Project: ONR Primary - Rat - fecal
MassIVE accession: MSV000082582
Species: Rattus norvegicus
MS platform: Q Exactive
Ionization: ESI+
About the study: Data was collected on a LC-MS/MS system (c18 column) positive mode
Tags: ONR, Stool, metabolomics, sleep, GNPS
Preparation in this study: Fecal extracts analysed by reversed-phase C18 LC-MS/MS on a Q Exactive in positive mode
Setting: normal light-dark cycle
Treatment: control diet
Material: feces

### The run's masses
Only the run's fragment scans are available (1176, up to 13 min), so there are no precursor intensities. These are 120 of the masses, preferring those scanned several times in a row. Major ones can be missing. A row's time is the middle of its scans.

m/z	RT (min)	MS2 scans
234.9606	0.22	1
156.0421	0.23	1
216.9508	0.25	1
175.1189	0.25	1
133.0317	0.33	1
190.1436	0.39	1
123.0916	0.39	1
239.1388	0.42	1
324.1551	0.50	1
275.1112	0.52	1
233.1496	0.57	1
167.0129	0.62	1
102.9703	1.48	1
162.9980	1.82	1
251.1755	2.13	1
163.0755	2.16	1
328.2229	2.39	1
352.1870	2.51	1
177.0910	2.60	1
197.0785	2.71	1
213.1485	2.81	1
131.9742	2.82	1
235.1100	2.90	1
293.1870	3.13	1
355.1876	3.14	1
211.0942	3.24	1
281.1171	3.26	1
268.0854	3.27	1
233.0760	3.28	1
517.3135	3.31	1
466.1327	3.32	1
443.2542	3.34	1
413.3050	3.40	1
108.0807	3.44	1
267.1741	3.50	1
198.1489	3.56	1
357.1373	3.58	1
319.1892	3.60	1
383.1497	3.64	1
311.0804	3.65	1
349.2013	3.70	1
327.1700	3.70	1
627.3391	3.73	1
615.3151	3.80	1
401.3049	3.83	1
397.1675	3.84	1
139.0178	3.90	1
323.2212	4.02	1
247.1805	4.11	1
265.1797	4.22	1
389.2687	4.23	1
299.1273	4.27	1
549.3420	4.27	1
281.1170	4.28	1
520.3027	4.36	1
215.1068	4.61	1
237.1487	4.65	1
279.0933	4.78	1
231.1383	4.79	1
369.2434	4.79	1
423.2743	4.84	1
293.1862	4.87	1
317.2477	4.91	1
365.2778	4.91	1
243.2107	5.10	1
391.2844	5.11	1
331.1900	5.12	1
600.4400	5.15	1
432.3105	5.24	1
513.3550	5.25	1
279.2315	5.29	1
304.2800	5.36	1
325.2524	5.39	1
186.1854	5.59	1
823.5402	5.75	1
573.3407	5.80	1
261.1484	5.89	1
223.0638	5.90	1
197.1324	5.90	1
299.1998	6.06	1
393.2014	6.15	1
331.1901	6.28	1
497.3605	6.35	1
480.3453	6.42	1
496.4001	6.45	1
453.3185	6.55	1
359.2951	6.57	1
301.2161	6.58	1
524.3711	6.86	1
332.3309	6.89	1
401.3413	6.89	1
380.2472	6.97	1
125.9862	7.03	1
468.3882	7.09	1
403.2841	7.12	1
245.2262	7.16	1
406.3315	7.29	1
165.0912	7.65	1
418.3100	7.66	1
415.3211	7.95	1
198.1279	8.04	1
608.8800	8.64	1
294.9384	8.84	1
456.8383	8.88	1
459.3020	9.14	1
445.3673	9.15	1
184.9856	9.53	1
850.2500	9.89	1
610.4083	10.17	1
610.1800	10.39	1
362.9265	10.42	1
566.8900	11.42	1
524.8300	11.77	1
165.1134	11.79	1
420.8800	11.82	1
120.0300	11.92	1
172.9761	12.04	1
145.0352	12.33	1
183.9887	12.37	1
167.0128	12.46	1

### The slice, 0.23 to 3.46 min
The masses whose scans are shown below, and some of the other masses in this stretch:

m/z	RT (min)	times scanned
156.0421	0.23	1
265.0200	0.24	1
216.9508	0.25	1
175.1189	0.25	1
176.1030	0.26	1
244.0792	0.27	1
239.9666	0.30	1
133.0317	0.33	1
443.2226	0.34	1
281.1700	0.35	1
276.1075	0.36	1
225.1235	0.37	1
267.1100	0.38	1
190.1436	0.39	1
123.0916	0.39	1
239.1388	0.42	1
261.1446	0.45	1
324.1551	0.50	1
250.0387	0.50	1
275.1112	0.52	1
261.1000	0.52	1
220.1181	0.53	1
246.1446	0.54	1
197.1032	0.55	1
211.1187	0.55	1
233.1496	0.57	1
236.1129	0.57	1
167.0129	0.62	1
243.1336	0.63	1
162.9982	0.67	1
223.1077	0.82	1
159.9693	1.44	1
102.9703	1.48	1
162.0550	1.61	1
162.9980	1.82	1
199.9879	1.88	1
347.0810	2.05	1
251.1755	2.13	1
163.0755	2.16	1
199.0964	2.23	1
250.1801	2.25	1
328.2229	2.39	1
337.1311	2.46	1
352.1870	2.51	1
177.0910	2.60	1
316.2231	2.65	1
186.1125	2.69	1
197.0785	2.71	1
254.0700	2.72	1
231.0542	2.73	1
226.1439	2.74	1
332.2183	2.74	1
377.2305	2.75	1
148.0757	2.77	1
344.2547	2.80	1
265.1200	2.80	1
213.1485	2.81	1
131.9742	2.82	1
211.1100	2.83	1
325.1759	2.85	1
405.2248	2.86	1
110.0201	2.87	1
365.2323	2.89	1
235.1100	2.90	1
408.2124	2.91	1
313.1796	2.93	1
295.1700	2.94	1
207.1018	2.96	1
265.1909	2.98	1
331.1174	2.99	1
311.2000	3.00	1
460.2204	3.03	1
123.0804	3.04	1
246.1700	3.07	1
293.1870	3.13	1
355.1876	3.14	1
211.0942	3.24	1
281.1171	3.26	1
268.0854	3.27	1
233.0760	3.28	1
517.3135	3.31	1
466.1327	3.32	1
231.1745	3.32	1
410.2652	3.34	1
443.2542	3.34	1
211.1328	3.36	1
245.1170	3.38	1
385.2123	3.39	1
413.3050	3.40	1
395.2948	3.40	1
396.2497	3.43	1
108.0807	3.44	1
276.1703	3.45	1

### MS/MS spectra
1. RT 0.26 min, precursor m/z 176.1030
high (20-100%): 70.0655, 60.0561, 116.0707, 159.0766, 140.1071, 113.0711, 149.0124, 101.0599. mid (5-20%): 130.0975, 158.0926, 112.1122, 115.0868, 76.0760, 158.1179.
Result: Likely formula C6H13N3O3 ([M+H]+, ion C6H14N3O3+). Confidence 0.96.
Ranked candidates for C6H13N3O3 [M+H]+: Citrulline, NC(=O)NCCCC(N)C(=O)O 0.30; 5-Guanidino-2-hydroxypentanoic acid, N=C(N)NCCCC(O)C(=O)O 0.11; other 0.59
Annotated peaks: 70.0655 = C4H8N+; 76.0760 = C3H10NO+; 101.0599 = C5H9O2+ loss of CH5N3O; 113.0711 = C5H9N2O+ loss of CH5NO2; 115.0868 = C5H11N2O+ loss of CH3NO2; 116.0707 = C5H10NO2+ loss of CH4N2O; 130.0975 = C5H12N3O+ loss of CH2O2; 158.0926 = C6H12N3O2+ loss of H2O; 159.0766 = C6H11N2O3+ loss of NH3

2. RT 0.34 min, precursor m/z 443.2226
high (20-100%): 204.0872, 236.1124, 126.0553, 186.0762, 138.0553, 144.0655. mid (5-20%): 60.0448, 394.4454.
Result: Fragments with one fitting formula: 144.0655 C6H10NO3+, 138.0553 C7H8NO2+, 126.0553 C6H8NO2+, 60.0448 C2H6NO+. Ranked ion formulas (unconfirmed): C17H35N2O11+, score 0.25. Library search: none.

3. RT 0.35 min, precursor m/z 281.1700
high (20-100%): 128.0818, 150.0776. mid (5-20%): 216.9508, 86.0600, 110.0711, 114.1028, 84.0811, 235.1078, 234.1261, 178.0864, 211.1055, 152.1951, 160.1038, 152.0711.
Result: Fragments with one fitting formula: 128.0818 C5H10N3O+, 114.1028 C5H12N3+, 110.0711 C5H8N3+, 86.0600 C4H8NO+, 84.0811 C5H10N+. No formula scored well. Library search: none.

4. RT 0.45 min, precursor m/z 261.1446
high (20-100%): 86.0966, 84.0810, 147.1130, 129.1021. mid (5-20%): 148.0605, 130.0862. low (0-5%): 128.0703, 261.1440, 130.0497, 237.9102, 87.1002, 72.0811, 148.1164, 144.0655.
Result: C11H20N2O5, [M+H]+: Leu-Glu or an isomer (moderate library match). CC(C)CC(N)C(=O)NC(CCC(=O)O)C(=O)O.
Annotated peaks: 72.0811 = C4H10N+; 84.0810 = C5H10N+; 86.0966 = C5H12N+; 129.1021 = C6H13N2O+; 130.0497 = C5H8NO3+; 130.0862 = C6H12NO2+; 147.1130 = C6H15N2O2+; 148.0605 = C5H10NO4+; 261.1440 = C11H21N2O5+ precursor

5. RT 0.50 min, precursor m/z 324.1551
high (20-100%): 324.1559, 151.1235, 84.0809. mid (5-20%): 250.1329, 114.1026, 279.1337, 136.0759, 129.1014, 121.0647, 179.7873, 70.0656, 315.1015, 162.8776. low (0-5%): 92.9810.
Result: The ion is C15H22N3O5+. This ion alone may not settle the call. Confidence 0.94.
Annotated peaks: 70.0656 = C4H8N+; 84.0809 = C5H10N+; 114.1026 = C5H12N3+; 121.0647 = C8H9O+; 136.0759 = C8H10NO+; 151.1235 = C9H15N2+; 279.1337 = C14H19N2O4+ loss of CH3NO; 324.1559 = C15H22N3O5+ precursor

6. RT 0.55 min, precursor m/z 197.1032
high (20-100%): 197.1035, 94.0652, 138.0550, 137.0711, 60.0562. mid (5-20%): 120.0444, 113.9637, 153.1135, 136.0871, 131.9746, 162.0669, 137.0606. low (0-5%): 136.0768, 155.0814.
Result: Tentative composition C8H13N4O2+. Confidence 0.75.
Annotated peaks: 94.0652 = C6H8N+; 120.0444 = C7H6NO+ loss of CH7N3O; 136.0871 = C7H10N3+ loss of CH3NO2; 137.0711 = C7H9N2O+ loss of CH4N2O; 138.0550 = C7H8NO2+ loss of CH5N3; 153.1135 = C7H13N4+ loss of CO2; 155.0814 = C7H11N2O2+ loss of CH2N2; 162.0669 = C8H8N3O+ loss of H2O + NH3; 197.1035 = C8H13N4O2+ precursor

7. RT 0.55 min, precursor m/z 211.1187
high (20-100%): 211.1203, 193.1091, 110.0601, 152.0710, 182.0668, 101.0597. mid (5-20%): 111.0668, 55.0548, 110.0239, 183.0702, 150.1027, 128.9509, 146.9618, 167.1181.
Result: The ion is C9H15N4O2+. Confidence 0.92.
Annotated peaks: 55.0548 = C4H7+; 101.0597 = C5H9O2+; 110.0239 = C5H4NO2+; 110.0601 = C6H8NO+; 111.0668 = C4H7N4+; 150.1027 = C8H12N3+ loss of CH3NO2; 152.0710 = C8H10NO2+ loss of CH5N3; 193.1091 = C9H13N4O+ loss of H2O; 211.1203 = C9H15N4O2+ precursor

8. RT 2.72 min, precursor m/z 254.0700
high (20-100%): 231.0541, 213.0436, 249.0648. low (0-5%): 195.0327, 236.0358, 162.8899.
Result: Reads as metal adduct ion. Confidence 0.73.

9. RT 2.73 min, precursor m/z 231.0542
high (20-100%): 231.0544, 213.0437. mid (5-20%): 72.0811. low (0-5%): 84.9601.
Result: Reads as metal adduct ion. This scan alone may not settle the call. Confidence 0.93.

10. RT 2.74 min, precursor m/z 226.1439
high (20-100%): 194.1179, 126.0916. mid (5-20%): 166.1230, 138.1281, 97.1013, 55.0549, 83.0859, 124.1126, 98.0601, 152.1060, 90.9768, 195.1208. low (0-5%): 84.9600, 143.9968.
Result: Likely formula C12H19NO3 ([M+H]+, ion C12H20NO3+). Confidence 0.88.
Annotated peaks: 55.0549 = C4H7+; 83.0859 = C6H11+; 97.1013 = C7H13+; 98.0601 = C5H8NO+; 124.1126 = C8H14N+; 126.0916 = C7H12NO+; 138.1281 = C9H16N+ loss of C3H4O3; 166.1230 = C10H16NO+ loss of C2H4O2; 194.1179 = C11H16NO2+ loss of CH4O

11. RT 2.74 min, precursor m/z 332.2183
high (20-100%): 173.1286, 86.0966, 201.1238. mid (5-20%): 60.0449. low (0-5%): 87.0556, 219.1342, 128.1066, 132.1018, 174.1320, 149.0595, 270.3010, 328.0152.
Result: Likely formula C15H29N3O5 ([M+H]+, ion C15H30N3O5+). Confidence 0.99.
Ranked candidates for C15H29N3O5 [M+H]+: Ser-Ile-Ile, CCC(C)C(NC(=O)C(NC(=O)C(N)CO)C(C)CC)C(=O)O 0.16; Ser-Ile-Leu, CCC(C)C(NC(=O)C(N)CO)C(=O)NC(CC(C)C)C(=O)O 0.10; Ser-Leu-Leu, CC(C)CC(NC(=O)C(CC(C)C)NC(=O)C(N)CO)C(=O)O 0.04; Ser-Leu-Ile, CCC(C)C(NC(=O)C(CC(C)C)NC(=O)C(N)CO)C(=O)O 0.04; other 0.66
Annotated peaks: 60.0449 = C2H6NO+; 86.0966 = C5H12N+; 173.1286 = C8H17N2O2+; 201.1238 = C9H17N2O3+

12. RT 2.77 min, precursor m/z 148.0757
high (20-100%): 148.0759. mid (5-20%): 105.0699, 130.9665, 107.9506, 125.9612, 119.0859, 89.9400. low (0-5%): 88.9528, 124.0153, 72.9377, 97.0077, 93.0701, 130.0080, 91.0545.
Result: Tentative composition C9H10NO+.

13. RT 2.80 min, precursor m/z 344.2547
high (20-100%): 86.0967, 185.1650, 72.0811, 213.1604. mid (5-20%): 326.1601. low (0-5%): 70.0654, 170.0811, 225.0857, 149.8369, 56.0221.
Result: Likely formula C17H33N3O4 ([M+H]+, ion C17H34N3O4+). Confidence 0.98. Likely class: Polypeptides.
Ranked candidates for C17H33N3O4 [M+H]+: Val-Ile-Ile, CCC(C)C(NC(=O)C(NC(=O)C(N)C(C)C)C(C)CC)C(=O)O 0.06; Val-Ile-Leu, CCC(C)C(NC(=O)C(N)C(C)C)C(=O)NC(CC(C)C)C(=O)O 0.04; Val-Leu-Ile, CCC(C)C(NC(=O)C(CC(C)C)NC(=O)C(N)C(C)C)C(=O)O 0.03; other 0.87
Annotated peaks: 70.0654 = C4H8N+; 72.0811 = C4H10N+; 86.0967 = C5H12N+; 185.1650 = C10H21N2O+; 213.1604 = C11H21N2O2+

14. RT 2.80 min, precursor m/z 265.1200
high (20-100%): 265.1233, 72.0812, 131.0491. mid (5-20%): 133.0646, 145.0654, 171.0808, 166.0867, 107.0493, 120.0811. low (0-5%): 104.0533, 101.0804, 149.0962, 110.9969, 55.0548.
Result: Fragments with one fitting formula: 120.0811 C8H10N+, 107.0493 C7H7O+, 72.0812 C4H10N+. No formula scored well. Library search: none.

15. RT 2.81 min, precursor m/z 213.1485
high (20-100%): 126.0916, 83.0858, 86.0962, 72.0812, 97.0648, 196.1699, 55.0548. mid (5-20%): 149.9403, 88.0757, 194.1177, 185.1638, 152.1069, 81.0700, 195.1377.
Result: Fragments with one fitting formula: 97.0648 C6H9O+, 83.0858 C6H11+, 81.0700 C6H9+, 55.0548 C4H7+. No formula scored well. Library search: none.

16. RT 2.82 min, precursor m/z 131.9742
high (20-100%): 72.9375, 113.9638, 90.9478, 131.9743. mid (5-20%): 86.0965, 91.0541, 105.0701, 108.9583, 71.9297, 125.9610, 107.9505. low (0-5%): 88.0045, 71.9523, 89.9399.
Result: Reads as inorganic or metal-containing ion. Confidence 0.80.

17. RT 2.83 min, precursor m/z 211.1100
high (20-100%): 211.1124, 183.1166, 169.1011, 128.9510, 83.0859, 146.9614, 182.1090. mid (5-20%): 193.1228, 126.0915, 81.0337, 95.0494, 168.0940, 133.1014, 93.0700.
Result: Fragments with one fitting formula: 169.1011 C13H13+, 133.1014 C10H13+, 95.0494 C6H7O+, 93.0700 C7H9+, 83.0859 C6H11+, 81.0337 C5H5O+. No formula scored well. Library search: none.

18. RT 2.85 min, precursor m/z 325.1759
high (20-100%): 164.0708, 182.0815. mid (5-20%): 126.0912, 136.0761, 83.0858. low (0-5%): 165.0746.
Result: Tentative composition C16H25N2O5+. This spectrum alone may not be enough to confirm it. Confidence 0.72.
Annotated peaks: 83.0858 = C6H11+; 126.0912 = C7H12NO+; 136.0761 = C8H10NO+; 164.0708 = C9H10NO2+; 182.0815 = C9H12NO3+

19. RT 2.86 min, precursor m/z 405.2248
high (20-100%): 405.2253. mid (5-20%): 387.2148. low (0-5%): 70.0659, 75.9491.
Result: Likely formula C21H34O6 ([M+Na]+, ion C21H34NaO6+). Confidence 0.71.
Ranked candidates for C21H34O6 [M+Na]+: Stemphyloxin I, CCC(CO)C1C(C)(O)C(=O)C2CC(C)(O)CC(C)C2C1(C)C(=O)C=CO 0.38; Bicycloalternarene A, CC(C)=CCCC(C)(O)C(O)CCC(C)(O)C1CC2=C(CCC(O)C2=O)O1 0.05; stemphyloxin II, CCC(CO)C1C2(C)C(=O)C(=CO)C(O)(C3CC(C)(O)CC(C)C32)C1(C)O 0.03; other 0.54
Annotated peaks: 387.2148 = C21H32NaO5+ loss of H2O; 405.2253 = C21H34NaO6+ precursor

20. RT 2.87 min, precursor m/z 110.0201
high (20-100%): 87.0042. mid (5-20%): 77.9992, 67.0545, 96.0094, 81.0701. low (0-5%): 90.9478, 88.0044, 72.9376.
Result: Reads as inorganic or metal-containing ion. This scan alone may not settle the call. Confidence 0.90.

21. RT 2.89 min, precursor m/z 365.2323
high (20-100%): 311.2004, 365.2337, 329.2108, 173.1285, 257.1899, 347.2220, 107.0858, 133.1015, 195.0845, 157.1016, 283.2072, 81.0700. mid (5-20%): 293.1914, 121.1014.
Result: Likely formula C21H32O5 ([M+H]+, ion C21H33O5+). Confidence 0.82.
Ranked candidates for C21H32O5 [M+H]+: 18-Hydroxy-11-dehydrotetrahydrocorticosterone, CC12CCC(O)CC1CCC1C2C(=O)CC2(CO)C(C(=O)CO)CCC12 0.14; Tetrahydrocortisone, CC12CCC(O)CC1CCC1C2C(=O)CC2(C)C1CCC2(O)C(=O)CO 0.08; Tetrahydroaldosterone, CC12CCC(O)CC1CCC1C2C2CC3(C(O)O2)C(C(=O)CO)CCC13 0.04; other 0.74
Annotated peaks: 81.0700 = C6H9+; 107.0858 = C8H11+; 121.1014 = C9H13+; 133.1015 = C10H13+; 157.1016 = C12H13+; 257.1899 = C18H25O+; 283.2072 = C20H27O+; 293.1914 = C21H25O+; 311.2004 = C21H27O2+ loss of 3 H2O; 329.2108 = C21H29O3+ loss of 2 H2O; 347.2220 = C21H31O4+ loss of H2O; 365.2337 = C21H33O5+ precursor

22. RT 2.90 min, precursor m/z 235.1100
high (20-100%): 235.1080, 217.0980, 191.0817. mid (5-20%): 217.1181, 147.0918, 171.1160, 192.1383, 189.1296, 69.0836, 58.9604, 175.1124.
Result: Likely formula C12H14N2O3 ([M+H]+, ion C12H15N2O3+). Confidence 0.83.
Annotated peaks: 147.0918 = C9H11N2+ loss of C3H4O3; 191.0817 = C10H11N2O2+ loss of C2H4O; 217.0980 = C12H13N2O2+ loss of H2O; 235.1080 = C12H15N2O3+ precursor

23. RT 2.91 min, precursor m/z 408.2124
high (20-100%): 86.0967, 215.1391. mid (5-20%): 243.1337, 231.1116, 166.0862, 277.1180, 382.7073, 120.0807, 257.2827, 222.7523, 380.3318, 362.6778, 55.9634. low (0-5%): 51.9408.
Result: Tentatively Ile-Glu-Phe, CCC(C)C(N)C(=O)NC(CCC(=O)O)C(=O)NC(Cc1ccccc1)C(=O)O or a related isomer (C20H29N3O6, [M+H]+). Confidence 0.52.
Ranked candidates for C20H29N3O6 [M+H]+: Ile-Glu-Phe, CCC(C)C(N)C(=O)NC(CCC(=O)O)C(=O)NC(Cc1ccccc1)C(=O)O 0.34; Leu-Glu-Phe, CC(C)CC(N)C(=O)NC(CCC(=O)O)C(=O)NC(Cc1ccccc1)C(=O)O 0.09; Glu-Ile-Phe, CCC(C)C(NC(=O)C(N)CCC(=O)O)C(=O)NC(Cc1ccccc1)C(=O)O 0.04; other 0.53
Annotated peaks: 86.0967 = C5H12N+; 120.0807 = C8H10N+; 166.0862 = C9H12NO2+; 215.1391 = C10H19N2O3+; 243.1337 = C11H19N2O4+; 277.1180 = C14H17N2O4+

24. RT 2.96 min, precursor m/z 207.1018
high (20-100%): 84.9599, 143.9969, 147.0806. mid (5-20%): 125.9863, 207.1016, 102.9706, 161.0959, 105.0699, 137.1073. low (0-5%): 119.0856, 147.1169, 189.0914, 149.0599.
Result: Likely calcium adduct ion: CaC6H19N2O3+. Confidence 0.75.

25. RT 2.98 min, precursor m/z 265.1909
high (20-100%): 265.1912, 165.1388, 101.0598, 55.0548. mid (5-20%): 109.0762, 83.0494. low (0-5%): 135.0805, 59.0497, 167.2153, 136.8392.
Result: Tentative composition C15H25N2O2+. Confidence 0.63.
Annotated peaks: 55.0548 = C4H7+; 59.0497 = C3H7O+; 83.0494 = C5H7O+; 101.0598 = C5H9O2+; 109.0762 = C6H9N2+; 135.0805 = C9H11O+; 165.1388 = C10H17N2+; 265.1912 = C15H25N2O2+ precursor

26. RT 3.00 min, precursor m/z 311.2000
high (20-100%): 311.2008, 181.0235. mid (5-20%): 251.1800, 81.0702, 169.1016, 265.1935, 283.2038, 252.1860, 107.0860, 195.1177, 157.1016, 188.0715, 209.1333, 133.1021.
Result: Tentative composition C21H27O2+. Confidence 0.74.
Annotated peaks: 81.0702 = C6H9+; 107.0860 = C8H11+; 133.1021 = C10H13+; 157.1016 = C12H13+; 169.1016 = C13H13+; 195.1177 = C15H15+; 209.1333 = C16H17+; 251.1800 = C19H23+ loss of C2H4O2; 311.2008 = C21H27O2+ precursor

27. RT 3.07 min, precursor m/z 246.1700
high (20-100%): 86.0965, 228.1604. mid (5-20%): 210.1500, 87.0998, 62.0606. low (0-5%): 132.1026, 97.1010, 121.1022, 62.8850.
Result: The ion is C12H24NO4+. Confidence 1.00.
Annotated peaks: 62.0606 = C2H8NO+; 86.0965 = C5H12N+; 210.1500 = C12H20NO2+ loss of 2 H2O; 228.1604 = C12H22NO3+ loss of H2O

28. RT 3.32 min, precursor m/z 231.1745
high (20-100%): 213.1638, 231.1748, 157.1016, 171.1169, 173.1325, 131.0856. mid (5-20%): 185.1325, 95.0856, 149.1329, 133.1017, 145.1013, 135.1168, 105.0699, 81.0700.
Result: The ion is C16H23O+. Confidence 1.00.
Annotated peaks: 81.0700 = C6H9+; 95.0856 = C7H11+; 105.0699 = C8H9+; 131.0856 = C10H11+; 133.1017 = C10H13+ loss of C6H10O; 135.1168 = C10H15+ loss of C6H8O; 145.1013 = C11H13+ loss of C5H10O; 149.1329 = C11H17+ loss of C5H6O; 157.1016 = C12H13+ loss of C4H10O; 171.1169 = C13H15+ loss of C3H8O; 173.1325 = C13H17+ loss of C3H6O; 185.1325 = C14H17+ loss of C2H6O; 213.1638 = C16H21+ loss of H2O; 231.1748 = C16H23O+ precursor

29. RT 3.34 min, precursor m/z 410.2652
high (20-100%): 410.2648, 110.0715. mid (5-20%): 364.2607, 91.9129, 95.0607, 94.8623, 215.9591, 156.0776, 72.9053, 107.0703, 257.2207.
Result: Likely formula C21H35N3O5 ([M+H]+, ion C21H36N3O5+). Confidence 0.91.
Ranked candidates for C21H35N3O5 [M+H]+: O=C(O)CCCCCCCCCCCCCC(=O)NC(Cc1cnc[nH]1)C(=O)O (in silico) 0.21; other 0.79
Annotated peaks: 95.0607 = C5H7N2+; 107.0703 = C4H11O3+; 110.0715 = C5H8N3+; 156.0776 = C6H10N3O2+; 364.2607 = C20H34N3O3+ loss of CH2O2; 410.2648 = C21H36N3O5+ precursor

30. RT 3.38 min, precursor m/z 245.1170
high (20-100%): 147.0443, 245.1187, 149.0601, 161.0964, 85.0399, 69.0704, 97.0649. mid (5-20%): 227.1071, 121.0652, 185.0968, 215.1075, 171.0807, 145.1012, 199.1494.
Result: The ion is C15H17O3+. Confidence 0.99.
Annotated peaks: 69.0704 = C5H9+; 97.0649 = C6H9O+; 121.0652 = C8H9O+; 145.1012 = C11H13+; 147.0443 = C9H7O2+ loss of C6H10O; 149.0601 = C9H9O2+ loss of C6H8O; 161.0964 = C11H13O+ loss of C4H4O2; 171.0807 = C12H11O+ loss of C3H6O2; 185.0968 = C13H13O+ loss of C2H4O2; 215.1075 = C14H15O2+ loss of CH2O; 227.1071 = C15H15O2+ loss of H2O; 245.1187 = C15H17O3+ precursor

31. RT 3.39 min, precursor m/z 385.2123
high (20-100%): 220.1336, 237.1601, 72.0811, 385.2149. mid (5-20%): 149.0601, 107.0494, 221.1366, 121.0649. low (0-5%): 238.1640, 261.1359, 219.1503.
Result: The ion is C22H29N2O4+. Confidence 0.98.
Annotated peaks: 72.0811 = C4H10N+; 107.0494 = C7H7O+; 121.0649 = C8H9O+; 149.0601 = C9H9O2+; 220.1336 = C13H18NO2+; 237.1601 = C13H21N2O2+; 385.2149 = C22H29N2O4+ precursor

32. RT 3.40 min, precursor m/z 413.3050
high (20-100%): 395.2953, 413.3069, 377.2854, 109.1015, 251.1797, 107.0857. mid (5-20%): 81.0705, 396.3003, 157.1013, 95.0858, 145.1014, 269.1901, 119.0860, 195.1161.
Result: The ion is C27H41O3+. Confidence 1.00.
Annotated peaks: 81.0705 = C6H9+; 95.0858 = C7H11+; 107.0857 = C8H11+; 109.1015 = C8H13+; 119.0860 = C9H11+; 145.1014 = C11H13+; 157.1013 = C12H13+; 195.1161 = C15H15+; 251.1797 = C19H23+; 269.1901 = C19H25O+; 377.2854 = C27H37O+ loss of 2 H2O; 395.2953 = C27H39O2+ loss of H2O; 413.3069 = C27H41O3+ precursor

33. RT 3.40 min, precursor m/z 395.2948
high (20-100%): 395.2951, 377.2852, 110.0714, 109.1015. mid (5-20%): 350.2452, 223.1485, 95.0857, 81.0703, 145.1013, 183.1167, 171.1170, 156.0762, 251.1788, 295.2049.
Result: The ion is C27H39O2+. Confidence 0.92.
Annotated peaks: 81.0703 = C6H9+; 95.0857 = C7H11+; 109.1015 = C8H13+; 145.1013 = C11H13+; 171.1170 = C13H15+; 183.1167 = C14H15+; 223.1485 = C17H19+; 251.1788 = C19H23+; 295.2049 = C21H27O+; 377.2852 = C27H37O+ loss of H2O; 395.2951 = C27H39O2+ precursor

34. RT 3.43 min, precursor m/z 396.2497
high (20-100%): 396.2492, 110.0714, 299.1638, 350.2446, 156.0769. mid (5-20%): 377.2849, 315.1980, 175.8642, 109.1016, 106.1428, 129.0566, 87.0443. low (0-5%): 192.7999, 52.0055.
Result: Likely formula C20H33N3O5 ([M+H]+, ion C20H34N3O5+). Confidence 0.92.
Ranked candidates for C20H33N3O5 [M+H]+: O=C(O)CCCCCCCCCCCCC(=O)NC(Cc1cnc[nH]1)C(=O)O (in silico) 0.18; CCCCCCCCCCOC(=O)CCC(=O)NC(Cc1cnc[nH]1)C(=O)O (in silico) 0.03; other 0.79
Annotated peaks: 87.0443 = C4H7O2+; 109.1016 = C8H13+; 110.0714 = C5H8N3+; 129.0566 = C9H7N+•; 156.0769 = C6H10N3O2+; 299.1638 = C19H23O3+; 350.2446 = C19H32N3O3+ loss of CH2O2; 396.2492 = C20H34N3O5+ precursor

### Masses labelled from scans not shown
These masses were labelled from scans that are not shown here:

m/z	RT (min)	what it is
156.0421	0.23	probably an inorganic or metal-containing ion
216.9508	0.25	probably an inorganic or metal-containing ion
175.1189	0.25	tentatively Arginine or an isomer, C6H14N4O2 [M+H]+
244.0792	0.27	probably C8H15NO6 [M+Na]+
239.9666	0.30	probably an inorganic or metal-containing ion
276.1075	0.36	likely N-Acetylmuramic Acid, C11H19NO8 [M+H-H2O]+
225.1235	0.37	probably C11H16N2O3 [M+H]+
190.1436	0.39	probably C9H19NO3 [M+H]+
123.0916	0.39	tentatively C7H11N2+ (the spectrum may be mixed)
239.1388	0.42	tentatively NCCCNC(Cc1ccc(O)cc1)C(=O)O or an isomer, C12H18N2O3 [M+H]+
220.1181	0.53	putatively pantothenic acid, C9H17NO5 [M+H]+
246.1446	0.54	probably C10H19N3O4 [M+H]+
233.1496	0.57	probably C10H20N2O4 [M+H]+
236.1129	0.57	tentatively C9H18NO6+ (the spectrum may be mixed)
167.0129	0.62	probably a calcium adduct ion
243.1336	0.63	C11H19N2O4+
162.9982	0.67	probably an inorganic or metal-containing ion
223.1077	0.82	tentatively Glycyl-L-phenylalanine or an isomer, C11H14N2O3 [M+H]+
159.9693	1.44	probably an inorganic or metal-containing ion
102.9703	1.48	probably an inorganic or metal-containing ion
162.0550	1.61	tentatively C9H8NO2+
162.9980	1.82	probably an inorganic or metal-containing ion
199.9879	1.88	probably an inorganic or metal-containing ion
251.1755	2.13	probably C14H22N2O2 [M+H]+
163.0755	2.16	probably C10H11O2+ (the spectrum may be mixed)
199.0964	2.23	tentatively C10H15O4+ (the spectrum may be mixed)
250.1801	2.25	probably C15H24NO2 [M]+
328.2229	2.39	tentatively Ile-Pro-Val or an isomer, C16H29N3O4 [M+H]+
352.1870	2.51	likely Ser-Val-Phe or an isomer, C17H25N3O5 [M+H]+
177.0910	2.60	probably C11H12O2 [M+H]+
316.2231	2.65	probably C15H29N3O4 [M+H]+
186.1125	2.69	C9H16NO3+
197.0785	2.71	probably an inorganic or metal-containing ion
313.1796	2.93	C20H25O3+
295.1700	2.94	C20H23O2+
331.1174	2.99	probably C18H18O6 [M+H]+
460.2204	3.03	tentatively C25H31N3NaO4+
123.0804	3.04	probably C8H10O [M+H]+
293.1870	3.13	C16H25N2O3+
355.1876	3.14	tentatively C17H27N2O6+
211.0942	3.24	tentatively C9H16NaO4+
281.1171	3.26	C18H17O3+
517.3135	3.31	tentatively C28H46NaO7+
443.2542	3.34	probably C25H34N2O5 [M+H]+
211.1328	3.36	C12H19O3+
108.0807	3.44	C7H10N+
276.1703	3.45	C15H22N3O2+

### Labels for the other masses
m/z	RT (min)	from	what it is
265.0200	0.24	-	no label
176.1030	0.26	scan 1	probably C6H13N3O3 [M+H]+
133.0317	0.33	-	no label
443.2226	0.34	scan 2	no label
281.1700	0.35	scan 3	no label
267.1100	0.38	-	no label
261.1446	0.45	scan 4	tentatively Leu-Glu or an isomer, C11H20N2O5 [M+H]+
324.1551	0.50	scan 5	probably C15H22N3O5+
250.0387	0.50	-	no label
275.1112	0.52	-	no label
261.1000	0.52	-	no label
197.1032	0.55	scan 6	tentatively C8H13N4O2+
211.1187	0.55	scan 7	C9H15N4O2+
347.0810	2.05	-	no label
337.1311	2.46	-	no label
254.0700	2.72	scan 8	probably a metal adduct ion
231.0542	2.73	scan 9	probably a metal adduct ion
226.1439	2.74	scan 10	probably C12H19NO3 [M+H]+
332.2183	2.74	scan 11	probably C15H29N3O5 [M+H]+
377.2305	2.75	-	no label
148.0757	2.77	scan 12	tentatively C9H10NO+
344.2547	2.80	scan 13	probably C17H33N3O4 [M+H]+
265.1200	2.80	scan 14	no label
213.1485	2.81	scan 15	no label
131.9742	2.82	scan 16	probably an inorganic or metal-containing ion
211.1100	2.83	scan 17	no label
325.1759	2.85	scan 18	tentatively C16H25N2O5+
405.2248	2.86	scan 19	probably C21H34O6 [M+Na]+
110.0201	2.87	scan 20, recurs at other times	probably an inorganic or metal-containing ion (perhaps background, or a peak's tail)
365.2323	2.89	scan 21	probably C21H32O5 [M+H]+
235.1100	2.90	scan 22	probably C12H14N2O3 [M+H]+
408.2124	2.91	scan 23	tentatively Ile-Glu-Phe or an isomer, C20H29N3O6 [M+H]+
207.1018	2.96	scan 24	probably a calcium adduct ion
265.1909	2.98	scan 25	tentatively C15H25N2O2+
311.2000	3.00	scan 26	tentatively C21H27O2+
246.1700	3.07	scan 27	C12H24NO4+
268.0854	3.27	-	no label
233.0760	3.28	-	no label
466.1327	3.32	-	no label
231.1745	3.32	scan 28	C16H23O+
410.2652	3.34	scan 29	probably C21H35N3O5 [M+H]+
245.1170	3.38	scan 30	C15H17O3+
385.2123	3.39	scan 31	C22H29N2O4+
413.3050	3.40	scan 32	C27H41O3+
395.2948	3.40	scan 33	C27H39O2+
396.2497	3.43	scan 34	probably C20H33N3O5 [M+H]+